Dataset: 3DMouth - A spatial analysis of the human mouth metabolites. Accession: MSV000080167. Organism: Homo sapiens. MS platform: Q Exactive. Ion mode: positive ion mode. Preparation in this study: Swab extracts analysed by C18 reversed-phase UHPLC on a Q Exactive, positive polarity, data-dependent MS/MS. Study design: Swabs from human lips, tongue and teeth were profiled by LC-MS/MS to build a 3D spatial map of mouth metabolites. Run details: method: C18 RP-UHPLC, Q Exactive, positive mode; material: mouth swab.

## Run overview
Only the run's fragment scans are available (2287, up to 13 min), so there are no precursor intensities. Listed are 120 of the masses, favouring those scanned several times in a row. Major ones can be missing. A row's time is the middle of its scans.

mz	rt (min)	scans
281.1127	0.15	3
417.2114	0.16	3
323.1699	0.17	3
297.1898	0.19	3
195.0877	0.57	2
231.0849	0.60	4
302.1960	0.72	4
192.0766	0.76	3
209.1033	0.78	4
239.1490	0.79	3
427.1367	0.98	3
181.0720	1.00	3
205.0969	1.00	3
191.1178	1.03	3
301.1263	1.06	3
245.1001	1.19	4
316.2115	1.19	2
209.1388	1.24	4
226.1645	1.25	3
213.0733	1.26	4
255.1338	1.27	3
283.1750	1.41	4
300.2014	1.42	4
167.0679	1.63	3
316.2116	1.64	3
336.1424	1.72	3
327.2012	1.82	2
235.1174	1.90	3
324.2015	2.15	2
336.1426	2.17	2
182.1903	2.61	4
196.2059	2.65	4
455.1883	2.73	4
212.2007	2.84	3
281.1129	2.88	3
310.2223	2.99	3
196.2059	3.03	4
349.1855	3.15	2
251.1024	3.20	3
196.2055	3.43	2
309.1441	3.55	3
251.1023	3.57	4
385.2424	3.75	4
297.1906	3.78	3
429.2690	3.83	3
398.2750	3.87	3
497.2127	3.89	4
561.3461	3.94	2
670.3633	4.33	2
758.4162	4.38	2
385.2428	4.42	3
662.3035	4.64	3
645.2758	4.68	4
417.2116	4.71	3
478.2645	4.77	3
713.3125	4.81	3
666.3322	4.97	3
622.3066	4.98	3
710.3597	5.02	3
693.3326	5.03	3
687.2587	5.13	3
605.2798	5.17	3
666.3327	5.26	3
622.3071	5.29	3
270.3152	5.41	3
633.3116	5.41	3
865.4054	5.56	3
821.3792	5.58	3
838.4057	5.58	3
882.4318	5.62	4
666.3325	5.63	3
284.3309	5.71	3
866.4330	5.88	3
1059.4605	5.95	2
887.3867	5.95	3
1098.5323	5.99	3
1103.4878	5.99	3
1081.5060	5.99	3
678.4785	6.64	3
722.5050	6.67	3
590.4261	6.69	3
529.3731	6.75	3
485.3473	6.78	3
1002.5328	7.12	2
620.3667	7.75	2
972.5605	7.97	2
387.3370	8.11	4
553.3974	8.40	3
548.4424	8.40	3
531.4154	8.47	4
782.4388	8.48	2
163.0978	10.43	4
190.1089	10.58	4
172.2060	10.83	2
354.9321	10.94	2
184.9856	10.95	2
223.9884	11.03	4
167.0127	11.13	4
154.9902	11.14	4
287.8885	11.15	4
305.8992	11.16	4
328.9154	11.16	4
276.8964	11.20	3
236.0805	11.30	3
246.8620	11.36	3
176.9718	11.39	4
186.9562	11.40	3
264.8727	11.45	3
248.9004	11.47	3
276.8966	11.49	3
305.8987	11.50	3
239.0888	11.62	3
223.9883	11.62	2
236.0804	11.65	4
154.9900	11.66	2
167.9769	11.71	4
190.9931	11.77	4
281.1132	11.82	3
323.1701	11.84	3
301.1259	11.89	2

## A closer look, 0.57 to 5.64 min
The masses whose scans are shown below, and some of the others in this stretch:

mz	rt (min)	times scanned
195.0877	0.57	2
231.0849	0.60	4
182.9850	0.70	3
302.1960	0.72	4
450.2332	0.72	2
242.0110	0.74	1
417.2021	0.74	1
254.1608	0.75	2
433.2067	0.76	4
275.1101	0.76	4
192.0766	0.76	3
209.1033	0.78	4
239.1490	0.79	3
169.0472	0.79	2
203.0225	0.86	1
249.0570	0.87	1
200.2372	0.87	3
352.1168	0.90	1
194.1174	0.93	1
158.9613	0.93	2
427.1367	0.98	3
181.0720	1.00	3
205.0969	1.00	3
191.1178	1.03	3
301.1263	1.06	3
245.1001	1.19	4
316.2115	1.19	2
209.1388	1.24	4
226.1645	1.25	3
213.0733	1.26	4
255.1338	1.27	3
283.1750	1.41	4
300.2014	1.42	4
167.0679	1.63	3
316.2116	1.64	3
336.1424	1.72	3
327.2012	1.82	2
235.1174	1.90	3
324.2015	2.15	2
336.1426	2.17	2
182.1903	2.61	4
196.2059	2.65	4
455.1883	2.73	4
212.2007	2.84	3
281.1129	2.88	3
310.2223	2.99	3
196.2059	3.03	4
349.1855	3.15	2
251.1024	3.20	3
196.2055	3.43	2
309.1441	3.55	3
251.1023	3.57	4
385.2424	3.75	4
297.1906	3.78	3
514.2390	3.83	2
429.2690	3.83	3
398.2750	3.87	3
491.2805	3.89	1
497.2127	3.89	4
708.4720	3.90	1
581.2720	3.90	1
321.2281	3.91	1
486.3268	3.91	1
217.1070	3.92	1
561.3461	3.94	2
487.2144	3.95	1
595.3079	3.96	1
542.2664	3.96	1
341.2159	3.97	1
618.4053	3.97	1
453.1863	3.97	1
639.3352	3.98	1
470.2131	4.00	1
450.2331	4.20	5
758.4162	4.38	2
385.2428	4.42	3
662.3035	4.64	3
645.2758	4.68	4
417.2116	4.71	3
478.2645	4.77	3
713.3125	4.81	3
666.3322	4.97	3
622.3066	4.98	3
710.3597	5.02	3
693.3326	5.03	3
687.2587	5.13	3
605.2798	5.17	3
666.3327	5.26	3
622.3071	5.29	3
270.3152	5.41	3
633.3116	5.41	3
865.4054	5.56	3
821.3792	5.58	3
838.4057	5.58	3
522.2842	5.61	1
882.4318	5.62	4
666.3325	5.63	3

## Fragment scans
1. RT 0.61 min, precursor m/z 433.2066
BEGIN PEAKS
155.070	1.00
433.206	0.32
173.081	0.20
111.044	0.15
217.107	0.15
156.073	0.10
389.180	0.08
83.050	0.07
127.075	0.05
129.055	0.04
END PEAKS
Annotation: Tentatively 1,4,7,14,17,20-hexaoxacyclohexacosane-8,13,21,26-tetrone, O=C1CCCCC(=O)OCCOCCOC(=O)CCCCC(=O)OCCOCCO1 (C20H32O10, [M+H]+). (p = 0.67). Class: Carboxylic acids and derivatives.
Annotated peaks: 83.050: C5H7O+; 111.044: C6H7O2+; 127.075: C7H11O2+; 129.055: C6H9O3+; 217.107: C10H17O5+; 389.180: C18H29O9+ (C2H4O lost); 433.206: C20H33O10+ precursor
Ranked candidates for C20H32O10 [M+H]+: 67% 1,4,7,14,17,20-hexaoxacyclohexacosane-8,13,21,26-tetrone, O=C1CCCCC(=O)OCCOCCOC(=O)CCCCC(=O)OCCOCCO1; 33% something else

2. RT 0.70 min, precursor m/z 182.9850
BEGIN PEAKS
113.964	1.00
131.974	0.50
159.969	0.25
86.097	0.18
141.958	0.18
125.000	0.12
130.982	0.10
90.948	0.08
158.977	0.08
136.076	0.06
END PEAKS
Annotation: Reads as inorganic or metal-containing ion. (p = 0.80)

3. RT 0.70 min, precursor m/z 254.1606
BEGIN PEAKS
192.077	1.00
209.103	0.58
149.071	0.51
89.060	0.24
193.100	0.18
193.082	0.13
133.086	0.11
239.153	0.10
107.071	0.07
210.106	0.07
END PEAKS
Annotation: Mass differences fit C2H7N to 209.103. Small ions: 89.060 C4H9O2+. Possible markers: 89.060 (polyethylene glycol unit).

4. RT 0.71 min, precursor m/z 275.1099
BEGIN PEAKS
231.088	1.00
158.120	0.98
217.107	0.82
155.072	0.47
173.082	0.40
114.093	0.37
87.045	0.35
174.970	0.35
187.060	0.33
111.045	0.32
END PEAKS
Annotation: Tentative composition C12H19O7+. Possibly formed in the source. (p = 0.74).
Annotated peaks: 87.045: C4H7O2+ (C8H12O5 lost); 111.045: C6H7O2+ (C6H12O5 lost); 187.060: C8H11O5+ (C4H8O2 lost); 217.107: C10H17O5+ (C2H2O2 lost); 231.088: C10H15O6+ (C2H4O lost)

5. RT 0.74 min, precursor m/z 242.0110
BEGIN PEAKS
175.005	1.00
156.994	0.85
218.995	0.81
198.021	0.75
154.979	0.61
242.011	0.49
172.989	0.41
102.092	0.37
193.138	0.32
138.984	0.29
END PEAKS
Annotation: Reads as iron adduct ion (FeC8H12NO4+). (p = 0.91)

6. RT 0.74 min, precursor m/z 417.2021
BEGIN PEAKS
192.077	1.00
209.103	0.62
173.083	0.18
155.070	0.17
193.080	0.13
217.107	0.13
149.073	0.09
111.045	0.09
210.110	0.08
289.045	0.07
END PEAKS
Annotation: Tentative composition C18H25N8O4+. Another ion of the same compound would help confirm this. (p = 0.57).
Annotated peaks: 111.045: C6H7O2+; 149.073: C8H9N2O+; 192.077: C9H10N3O2+; 209.103: C9H13N4O2+; 210.110: C7H12N7O+; 289.045: C9H5N8O4+ (C9H20 lost)

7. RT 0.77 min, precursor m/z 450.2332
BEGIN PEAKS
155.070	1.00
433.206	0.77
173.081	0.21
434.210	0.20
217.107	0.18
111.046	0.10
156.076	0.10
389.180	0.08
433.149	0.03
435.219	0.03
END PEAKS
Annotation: [M+NH4]+ of C20H32O10, probably 1,4,7,14,17,20-hexaoxacyclohexacosane-8,13,21,26-tetrone, O=C1CCCCC(=O)OCCOCCOC(=O)CCCCC(=O)OCCOCCO1. (p = 0.74).
Annotated peaks: 111.046: C6H7O2+; 217.107: C10H17O5+; 389.180: C18H29O9+ (C2H7NO lost); 433.206: C20H33O10+ (NH3 lost)
Ranked candidates for C20H32O10 [M+NH4]+: 74% 1,4,7,14,17,20-hexaoxacyclohexacosane-8,13,21,26-tetrone, O=C1CCCCC(=O)OCCOCCOC(=O)CCCCC(=O)OCCOCCO1; 26% something else

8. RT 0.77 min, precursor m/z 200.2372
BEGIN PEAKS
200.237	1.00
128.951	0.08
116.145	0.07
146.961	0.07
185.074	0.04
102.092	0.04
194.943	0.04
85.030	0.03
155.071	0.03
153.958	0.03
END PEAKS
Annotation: Composition C13H30N+; not identified further.

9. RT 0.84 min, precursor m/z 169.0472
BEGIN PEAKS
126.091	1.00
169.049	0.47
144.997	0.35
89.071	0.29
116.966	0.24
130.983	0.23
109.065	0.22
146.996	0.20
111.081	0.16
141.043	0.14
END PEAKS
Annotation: Tentative composition C6H10NaO4+. This scan alone may not settle the call. Some main peaks are unassigned, so the spectrum may be mixed.

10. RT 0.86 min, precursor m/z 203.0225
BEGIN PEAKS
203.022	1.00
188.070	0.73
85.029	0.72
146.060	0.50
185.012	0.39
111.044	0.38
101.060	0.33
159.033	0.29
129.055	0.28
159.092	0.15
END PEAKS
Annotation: Mass differences fit H2O to 185.012, CO2 to 159.033.

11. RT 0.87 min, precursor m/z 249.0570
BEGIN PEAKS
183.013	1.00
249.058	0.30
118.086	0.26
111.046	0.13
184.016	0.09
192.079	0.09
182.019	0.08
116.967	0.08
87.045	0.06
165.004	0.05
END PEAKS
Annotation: Small ions: 87.045 C4H7O2+.

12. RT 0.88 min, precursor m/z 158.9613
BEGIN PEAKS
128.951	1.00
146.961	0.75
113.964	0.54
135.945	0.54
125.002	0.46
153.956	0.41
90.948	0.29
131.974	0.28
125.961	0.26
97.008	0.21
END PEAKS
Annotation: Reads as salt cluster ion. (p = 0.80)

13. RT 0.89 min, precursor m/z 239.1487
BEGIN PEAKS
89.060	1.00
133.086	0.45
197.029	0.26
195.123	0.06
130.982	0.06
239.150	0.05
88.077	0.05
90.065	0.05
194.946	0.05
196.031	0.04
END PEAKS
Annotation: Tentatively pentaethylene glycol, OCCOCCOCCOCCOCCO or a related isomer (C10H22O6, [M+H]+). (p = 0.58).
Annotated peaks: 89.060: C4H9O2+ (C6H14O4 lost); 195.123: C8H19O5+ (C2H4O lost); 239.150: C10H23O6+ precursor
Ranked candidates for C10H22O6 [M+H]+: 43% pentaethylene glycol, OCCOCCOCCOCCOCCO; 57% something else

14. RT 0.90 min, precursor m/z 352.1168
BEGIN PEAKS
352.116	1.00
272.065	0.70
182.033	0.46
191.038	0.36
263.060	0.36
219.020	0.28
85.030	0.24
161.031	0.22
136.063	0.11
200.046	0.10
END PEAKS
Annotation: Small ions: 85.030 C4H5O2+. Tentative formulas, best first: C12H22N3O7S+ 0.10.

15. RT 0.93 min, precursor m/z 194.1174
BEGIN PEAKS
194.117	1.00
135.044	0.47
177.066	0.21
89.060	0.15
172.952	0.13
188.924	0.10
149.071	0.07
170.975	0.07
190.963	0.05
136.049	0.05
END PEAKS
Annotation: Composition C11H16NO2+; not identified further.

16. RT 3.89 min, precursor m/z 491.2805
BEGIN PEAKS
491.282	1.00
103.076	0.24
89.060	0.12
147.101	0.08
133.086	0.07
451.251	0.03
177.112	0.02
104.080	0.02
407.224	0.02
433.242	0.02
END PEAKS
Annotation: Tentative composition C22H44NaO10+. (p = 0.69).
Annotated peaks: 89.060: C4H9O2+; 103.076: C5H11O2+; 147.101: C7H15O3+; 177.112: C8H17O4+; 491.282: C22H44NaO10+ precursor

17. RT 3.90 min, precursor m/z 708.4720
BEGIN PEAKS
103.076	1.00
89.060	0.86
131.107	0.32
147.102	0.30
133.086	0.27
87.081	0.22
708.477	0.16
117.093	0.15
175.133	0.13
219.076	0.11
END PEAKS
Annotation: Ion C32H70NO15+, likely [M+NH4]+ of C32H66O15; structure open. (p = 0.73).
Annotated peaks: 87.081: C5H11O+; 89.060: C4H9O2+; 103.076: C5H11O2+; 117.093: C6H13O2+; 131.107: C7H15O2+; 147.102: C7H15O3+; 175.133: C9H19O3+; 708.477: C32H70NO15+ precursor

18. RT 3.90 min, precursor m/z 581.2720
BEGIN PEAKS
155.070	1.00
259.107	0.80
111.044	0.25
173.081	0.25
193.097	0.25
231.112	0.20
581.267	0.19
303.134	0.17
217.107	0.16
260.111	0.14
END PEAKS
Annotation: Tentative formulas, best first: C28H41N2O11+ 0.19.

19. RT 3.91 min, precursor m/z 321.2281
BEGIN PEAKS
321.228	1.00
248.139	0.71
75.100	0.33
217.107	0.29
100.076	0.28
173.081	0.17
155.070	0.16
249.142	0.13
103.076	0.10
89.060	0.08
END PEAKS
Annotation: Tentatively CCN(CC)C(=O)Nc1ccc(C)c(NC(=O)N(CC)CC)c1 or a related isomer (C17H28N4O2, [M+H]+). (p = 0.51).
Annotated peaks: 100.076: C5H10NO+; 103.076: C5H11O2+; 248.139: C13H18N3O2+ (C4H11N lost); 321.228: C17H29N4O2+ precursor
Ranked candidates for C17H28N4O2 [M+H]+: 31% CCN(CC)C(=O)Nc1ccc(C)c(NC(=O)N(CC)CC)c1; 4% CCN(CC)C(=O)Nc1cccc(NC(=O)N(CC)CC)c1C; 65% something else

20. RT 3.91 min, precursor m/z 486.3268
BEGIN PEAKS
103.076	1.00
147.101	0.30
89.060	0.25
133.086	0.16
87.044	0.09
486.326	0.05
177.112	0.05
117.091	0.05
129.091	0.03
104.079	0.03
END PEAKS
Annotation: Tentatively C=CCOCCOCCOCCOCCOCCOCCOCCOCCOCCOC (C22H44O10, [M+NH4]+). (p = 0.60).
Annotated peaks: 87.044: C4H7O2+; 89.060: C4H9O2+; 103.076: C5H11O2+; 117.091: C6H13O2+; 147.101: C7H15O3+; 177.112: C8H17O4+; 486.326: C22H48NO10+ precursor
Ranked candidates for C22H44O10 [M+NH4]+: 60% C=CCOCCOCCOCCOCCOCCOCCOCCOCCOCCOC; 40% something else

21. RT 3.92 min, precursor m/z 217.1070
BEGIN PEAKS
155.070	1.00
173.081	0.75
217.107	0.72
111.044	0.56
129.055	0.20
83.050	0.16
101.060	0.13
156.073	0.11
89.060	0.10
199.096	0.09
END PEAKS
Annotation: Tentative composition C11H13N4O+. Possibly formed in the source. (p = 0.75).
Annotated peaks: 83.050: C5H7O+ (C6H6N4 lost); 199.096: C11H11N4+ (H2O lost); 217.107: C11H13N4O+ precursor

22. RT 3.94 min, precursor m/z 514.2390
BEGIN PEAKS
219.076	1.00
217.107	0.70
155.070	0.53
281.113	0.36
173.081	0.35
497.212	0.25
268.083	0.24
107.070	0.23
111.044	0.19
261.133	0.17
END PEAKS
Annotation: Tentative composition C23H36N3O10+. (p = 0.53).
Annotated peaks: 107.070: C4H11O3+; 111.044: C6H7O2+; 217.107: C10H17O5+; 219.076: C11H11N2O3+; 261.133: C12H21O6+; 268.083: C12H14NO6+; 281.113: C13H17N2O5+; 497.212: C23H33N2O10+ (NH3 lost)

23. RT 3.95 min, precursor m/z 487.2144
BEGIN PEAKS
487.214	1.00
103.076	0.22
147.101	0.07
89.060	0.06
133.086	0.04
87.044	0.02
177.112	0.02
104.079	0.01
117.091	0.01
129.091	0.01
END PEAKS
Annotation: Ion C21H36NaO11+, likely [M+Na]+ of C21H36O11; structure open. Another ion of the same compound would help confirm this. (p = 0.89).
Annotated peaks: 87.044: C4H7O2+; 89.060: C4H9O2+; 103.076: C5H11O2+; 117.091: C6H13O2+; 147.101: C7H15O3+; 177.112: C8H17O4+; 487.214: C21H36NaO11+ precursor

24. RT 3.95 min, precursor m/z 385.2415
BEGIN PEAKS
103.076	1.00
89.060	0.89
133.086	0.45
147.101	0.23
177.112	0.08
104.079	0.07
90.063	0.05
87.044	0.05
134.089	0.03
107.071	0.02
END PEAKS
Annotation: Tentatively COCCOCCOCCOCCOCCOCCOCCOCCO (C17H36O9, [M+H]+). (p = 0.53). Class: Organooxygen compounds.
Annotated peaks: 87.044: C4H7O2+; 89.060: C4H9O2+; 103.076: C5H11O2+; 147.101: C7H15O3+; 177.112: C8H17O4+
Ranked candidates for C17H36O9 [M+H]+: 53% COCCOCCOCCOCCOCCOCCOCCOCCO; 47% something else

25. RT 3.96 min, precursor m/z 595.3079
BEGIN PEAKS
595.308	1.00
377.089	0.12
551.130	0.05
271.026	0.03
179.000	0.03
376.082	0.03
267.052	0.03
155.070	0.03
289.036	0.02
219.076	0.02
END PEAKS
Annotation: Composition C26H52KO12+; not identified further. Another ion of the same compound would help confirm this.

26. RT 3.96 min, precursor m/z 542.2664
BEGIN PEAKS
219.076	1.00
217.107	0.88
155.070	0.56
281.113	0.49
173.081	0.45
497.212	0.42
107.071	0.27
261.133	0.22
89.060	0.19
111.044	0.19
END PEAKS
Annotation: Mass differences fit C2H7N to 497.212. Small ions: 89.060 C4H9O2+. Possible markers: 89.060 (polyethylene glycol unit).

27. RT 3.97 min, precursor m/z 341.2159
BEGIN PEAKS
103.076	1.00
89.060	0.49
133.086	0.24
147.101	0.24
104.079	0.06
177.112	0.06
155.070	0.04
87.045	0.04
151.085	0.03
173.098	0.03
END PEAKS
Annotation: Tentatively COCCOCCOCCOCCOCCOCCOCCO or a related isomer (C15H32O8, [M+H]+). (p = 0.52). Class: Organooxygen compounds.
Annotated peaks: 87.045: C4H7O2+; 89.060: C4H9O2+; 103.076: C5H11O2+; 147.101: C7H15O3+ (C8H18O5 lost); 177.112: C8H17O4+ (C7H16O4 lost)
Ranked candidates for C15H32O8 [M+H]+: 49% COCCOCCOCCOCCOCCOCCOCCO; 51% something else

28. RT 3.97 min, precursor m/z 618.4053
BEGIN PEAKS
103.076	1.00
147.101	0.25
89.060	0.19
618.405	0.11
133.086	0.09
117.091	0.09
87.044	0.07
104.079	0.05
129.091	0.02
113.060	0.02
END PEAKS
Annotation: Tentatively C=CCOCCOCCOCCOCCOCCOCCOCCOCCOCCOCCOCCOCCOC (C28H56O13, [M+NH4]+). (p = 0.57).
Annotated peaks: 87.044: C4H7O2+; 89.060: C4H9O2+; 103.076: C5H11O2+; 117.091: C6H13O2+; 147.101: C7H15O3+; 618.405: C28H60NO13+ precursor
Ranked candidates for C28H56O13 [M+NH4]+: 57% C=CCOCCOCCOCCOCCOCCOCCOCCOCCOCCOCCOCCOCCOC; 5% COCCOCCOCCOCCOCCOCCOCCOCCOCCOCCOCCOC1CCCCO1; 3% C=COCCCOCCOCCOCCOCCOCCOCCOCCOCCOCCOCCOCCOC; 35% something else

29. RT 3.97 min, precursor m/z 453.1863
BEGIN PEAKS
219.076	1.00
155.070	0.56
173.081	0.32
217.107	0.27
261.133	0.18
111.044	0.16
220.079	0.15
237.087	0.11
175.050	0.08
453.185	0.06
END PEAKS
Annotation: Tentative formulas, best first: C25H29N2O4S+ 0.13.

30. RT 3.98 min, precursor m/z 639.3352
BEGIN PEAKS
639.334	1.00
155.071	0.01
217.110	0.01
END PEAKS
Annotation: Appears at about the same time as scan 28, and together they fit one molecule, C28H56O13, as [M+NH4]+ there and [M+K]+ here. That would make the ion C28H56KO13+.
Annotated peaks: 217.110: C10H17O5+; 639.334: C28H56KO13+ precursor

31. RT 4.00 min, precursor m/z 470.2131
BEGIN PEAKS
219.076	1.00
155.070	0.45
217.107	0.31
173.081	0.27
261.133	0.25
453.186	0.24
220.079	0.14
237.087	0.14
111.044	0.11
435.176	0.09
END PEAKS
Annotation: Mass differences fit NH3 to 453.186. Tentative formulas, best first: C25H32N3O4S+ 0.21.

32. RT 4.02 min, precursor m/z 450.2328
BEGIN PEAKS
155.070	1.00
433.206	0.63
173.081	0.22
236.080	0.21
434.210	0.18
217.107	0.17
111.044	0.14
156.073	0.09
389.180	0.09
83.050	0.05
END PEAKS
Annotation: [M+NH4]+ of C20H32O10, probably 1,4,7,14,17,20-hexaoxacyclohexacosane-8,13,21,26-tetrone, O=C1CCCCC(=O)OCCOCCOC(=O)CCCCC(=O)OCCOCCO1. (p = 0.74). Class: Carboxylic acids and derivatives.
Annotated peaks: 83.050: C5H7O+; 111.044: C6H7O2+; 217.107: C10H17O5+; 389.180: C18H29O9+ (C2H7NO lost); 433.206: C20H33O10+ (NH3 lost)
Ranked candidates for C20H32O10 [M+NH4]+: 74% 1,4,7,14,17,20-hexaoxacyclohexacosane-8,13,21,26-tetrone, O=C1CCCCC(=O)OCCOCCOC(=O)CCCCC(=O)OCCOCCO1; 26% something else

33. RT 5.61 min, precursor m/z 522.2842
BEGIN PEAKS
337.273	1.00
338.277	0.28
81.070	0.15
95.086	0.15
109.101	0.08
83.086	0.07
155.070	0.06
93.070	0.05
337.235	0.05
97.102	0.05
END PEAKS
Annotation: Composition C24H45NO9P+; not identified further. (p = 0.99).
Annotated peaks: 81.070: C6H9+; 83.086: C6H11+; 93.070: C7H9+; 95.086: C7H11+; 97.102: C7H13+; 109.101: C8H13+; 337.235: C20H33O4+ (C4H12NO5P lost); 337.273: C21H37O3+ (C3H8NO6P lost)

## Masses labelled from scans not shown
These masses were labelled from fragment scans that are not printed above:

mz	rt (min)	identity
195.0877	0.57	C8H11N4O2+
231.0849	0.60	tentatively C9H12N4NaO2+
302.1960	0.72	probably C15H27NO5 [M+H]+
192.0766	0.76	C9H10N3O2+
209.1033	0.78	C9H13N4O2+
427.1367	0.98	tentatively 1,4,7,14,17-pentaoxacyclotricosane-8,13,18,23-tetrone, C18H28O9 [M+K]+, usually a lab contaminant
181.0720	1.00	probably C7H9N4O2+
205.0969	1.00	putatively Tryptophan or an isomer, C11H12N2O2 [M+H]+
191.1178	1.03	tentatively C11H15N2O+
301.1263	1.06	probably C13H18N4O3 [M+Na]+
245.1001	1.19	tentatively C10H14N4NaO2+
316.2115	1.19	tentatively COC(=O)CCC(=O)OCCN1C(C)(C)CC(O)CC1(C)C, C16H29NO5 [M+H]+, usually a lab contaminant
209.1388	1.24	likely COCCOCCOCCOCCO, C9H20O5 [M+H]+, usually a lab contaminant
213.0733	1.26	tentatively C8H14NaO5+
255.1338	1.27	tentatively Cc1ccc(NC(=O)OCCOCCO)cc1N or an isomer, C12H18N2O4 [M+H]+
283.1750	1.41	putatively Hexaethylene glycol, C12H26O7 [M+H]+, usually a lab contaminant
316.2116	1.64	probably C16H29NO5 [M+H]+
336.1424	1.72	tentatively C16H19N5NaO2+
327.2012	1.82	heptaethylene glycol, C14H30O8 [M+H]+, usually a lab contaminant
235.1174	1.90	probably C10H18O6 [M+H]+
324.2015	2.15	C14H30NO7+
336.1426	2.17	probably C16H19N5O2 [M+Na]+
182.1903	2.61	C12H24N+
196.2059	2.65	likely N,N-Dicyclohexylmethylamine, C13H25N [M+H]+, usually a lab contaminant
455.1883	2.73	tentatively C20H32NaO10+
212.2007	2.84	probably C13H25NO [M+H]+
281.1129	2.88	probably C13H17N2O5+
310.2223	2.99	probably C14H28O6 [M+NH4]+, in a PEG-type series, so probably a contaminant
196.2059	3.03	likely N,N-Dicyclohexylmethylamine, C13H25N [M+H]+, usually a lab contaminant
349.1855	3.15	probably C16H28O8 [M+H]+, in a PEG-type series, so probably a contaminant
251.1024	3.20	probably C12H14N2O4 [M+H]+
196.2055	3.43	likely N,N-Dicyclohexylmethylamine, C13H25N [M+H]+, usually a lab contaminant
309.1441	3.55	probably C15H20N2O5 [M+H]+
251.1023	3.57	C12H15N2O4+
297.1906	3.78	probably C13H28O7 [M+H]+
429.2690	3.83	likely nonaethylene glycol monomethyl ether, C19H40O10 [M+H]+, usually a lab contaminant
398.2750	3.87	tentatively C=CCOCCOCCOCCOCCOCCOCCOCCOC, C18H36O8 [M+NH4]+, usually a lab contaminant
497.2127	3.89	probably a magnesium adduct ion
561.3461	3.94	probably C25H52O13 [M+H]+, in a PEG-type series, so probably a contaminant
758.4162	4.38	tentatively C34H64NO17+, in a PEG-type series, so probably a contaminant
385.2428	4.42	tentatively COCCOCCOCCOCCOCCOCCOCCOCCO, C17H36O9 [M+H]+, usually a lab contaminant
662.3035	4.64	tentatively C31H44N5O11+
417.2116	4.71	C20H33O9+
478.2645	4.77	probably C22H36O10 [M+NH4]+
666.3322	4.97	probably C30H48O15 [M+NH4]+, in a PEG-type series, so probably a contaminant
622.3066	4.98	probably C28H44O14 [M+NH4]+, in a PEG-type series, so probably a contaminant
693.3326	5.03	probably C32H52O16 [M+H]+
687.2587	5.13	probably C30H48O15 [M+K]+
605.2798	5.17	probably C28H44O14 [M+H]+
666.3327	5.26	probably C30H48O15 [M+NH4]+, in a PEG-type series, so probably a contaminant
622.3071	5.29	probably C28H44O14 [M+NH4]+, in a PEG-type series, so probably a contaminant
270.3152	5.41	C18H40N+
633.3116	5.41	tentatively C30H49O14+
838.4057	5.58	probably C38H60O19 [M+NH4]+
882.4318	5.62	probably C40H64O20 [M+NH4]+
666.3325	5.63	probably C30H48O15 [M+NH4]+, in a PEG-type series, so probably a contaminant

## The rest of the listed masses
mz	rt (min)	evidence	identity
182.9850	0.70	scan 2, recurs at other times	probably an inorganic or metal-containing ion (perhaps background, or a peak's tail)
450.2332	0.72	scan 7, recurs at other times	likely 1,4,7,14,17,20-hexaoxacyclohexacosane-8,13,21,26-tetrone, C20H32O10 [M+NH4]+, usually a lab contaminant (perhaps background, or a peak's tail)
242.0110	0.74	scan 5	probably an iron adduct ion
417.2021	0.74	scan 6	tentatively C18H25N8O4+
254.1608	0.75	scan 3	unknown
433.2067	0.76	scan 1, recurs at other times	tentatively 1,4,7,14,17,20-hexaoxacyclohexacosane-8,13,21,26-tetrone, C20H32O10 [M+H]+, usually a lab contaminant (perhaps background, or a peak's tail)
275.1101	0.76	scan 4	tentatively C12H19O7+
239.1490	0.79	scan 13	tentatively pentaethylene glycol or an isomer, C10H22O6 [M+H]+, usually a lab contaminant
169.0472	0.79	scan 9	tentatively C6H10NaO4+ (the spectrum may be mixed)
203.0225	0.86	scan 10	unknown
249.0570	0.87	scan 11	unknown
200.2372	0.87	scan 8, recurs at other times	probably C13H30N+ (perhaps background, or a peak's tail)
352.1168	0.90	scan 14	unknown
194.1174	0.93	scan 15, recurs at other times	probably C11H16NO2+ (perhaps background, or a peak's tail)
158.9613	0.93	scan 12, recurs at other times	probably a salt cluster ion (perhaps background, or a peak's tail)
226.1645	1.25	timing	probably [M+NH4]+ of the molecule that gives 209.1388 (likely COCCOCCOCCOCCO), usually a lab contaminant
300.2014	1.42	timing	probably [M+NH4]+ of the molecule that gives 283.1750 (putatively Hexaethylene glycol), usually a lab contaminant
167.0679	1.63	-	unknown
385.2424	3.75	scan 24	tentatively COCCOCCOCCOCCOCCOCCOCCOCCO, C17H36O9 [M+H]+, usually a lab contaminant
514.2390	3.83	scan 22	tentatively C23H36N3O10+
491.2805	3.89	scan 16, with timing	probably [M+Na]+ of the molecule that gives 486.3268 (tentatively C=CCOCCOCCOCCOCCOCCOCCOCCOCCOCCOC), usually a lab contaminant
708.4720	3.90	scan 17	probably C32H66O15 [M+NH4]+, in a PEG-type series, so probably a contaminant
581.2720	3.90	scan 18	unknown
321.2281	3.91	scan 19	tentatively CCN(CC)C(=O)Nc1ccc(C)c(NC(=O)N(CC)CC)c1 or an isomer, C17H28N4O2 [M+H]+
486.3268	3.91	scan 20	tentatively C=CCOCCOCCOCCOCCOCCOCCOCCOCCOCCOC, C22H44O10 [M+NH4]+, usually a lab contaminant
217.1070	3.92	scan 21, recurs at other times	tentatively C11H13N4O+ (perhaps background, or a peak's tail)
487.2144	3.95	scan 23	probably C21H36O11 [M+Na]+
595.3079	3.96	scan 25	probably C26H52KO12+
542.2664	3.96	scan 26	unknown
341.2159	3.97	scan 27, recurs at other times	tentatively COCCOCCOCCOCCOCCOCCOCCO or an isomer, C15H32O8 [M+H]+, usually a lab contaminant (perhaps background, or a peak's tail)
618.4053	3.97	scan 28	tentatively C=CCOCCOCCOCCOCCOCCOCCOCCOCCOCCOCCOCCOCCOC, C28H56O13 [M+NH4]+, usually a lab contaminant
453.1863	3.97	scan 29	unknown
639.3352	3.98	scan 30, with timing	probably [M+K]+ of the molecule that gives 618.4053 (tentatively C=CCOCCOCCOCCOCCOCCOCCOCCOCCOCCOCCOCCOCCOC), usually a lab contaminant
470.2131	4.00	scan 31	unknown
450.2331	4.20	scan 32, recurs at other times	likely 1,4,7,14,17,20-hexaoxacyclohexacosane-8,13,21,26-tetrone, C20H32O10 [M+NH4]+, usually a lab contaminant (perhaps background, or a peak's tail)
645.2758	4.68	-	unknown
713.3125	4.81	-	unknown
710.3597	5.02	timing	probably [M+NH4]+ of the molecule that gives 693.3326 (C32H52O16)
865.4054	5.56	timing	probably [M+H]+ of the molecule that gives 882.4318 (C40H64O20)
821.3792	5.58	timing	probably [M+H]+ of the molecule that gives 838.4057 (C38H60O19)
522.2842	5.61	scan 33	C24H45NO9P+

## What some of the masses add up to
- At 1.24 min, 2 masses probably come from one molecule, likely COCCOCCOCCOCCO (C9H20O5), usually a lab contaminant: 209.1388 [M+H]+ and 226.1645 [M+NH4]+.
- At 1.41 min, 2 masses probably come from one molecule, putatively Hexaethylene glycol (C12H26O7), usually a lab contaminant: 283.1750 [M+H]+ and 300.2014 [M+NH4]+.
- At 3.91 min, 2 masses probably come from one molecule, tentatively C=CCOCCOCCOCCOCCOCCOCCOCCOCCOCCOC (C22H44O10), usually a lab contaminant: 486.3268 [M+NH4]+ and 491.2805 [M+Na]+.
- At 3.97 min, 2 masses probably come from one molecule, tentatively C=CCOCCOCCOCCOCCOCCOCCOCCOCCOCCOCCOCCOCCOC (C28H56O13), usually a lab contaminant: 618.4053 [M+NH4]+ and 639.3352 [M+K]+.
- At 5.03 min, 2 masses probably come from one molecule, C32H52O16: 693.3326 [M+H]+ and 710.3597 [M+NH4]+.
- At 5.58 min, 2 masses probably come from one molecule, C38H60O19: 838.4057 [M+NH4]+ and 821.3792 [M+H]+.
- At 5.62 min, 2 masses probably come from one molecule, C40H64O20: 882.4318 [M+NH4]+ and 865.4054 [M+H]+.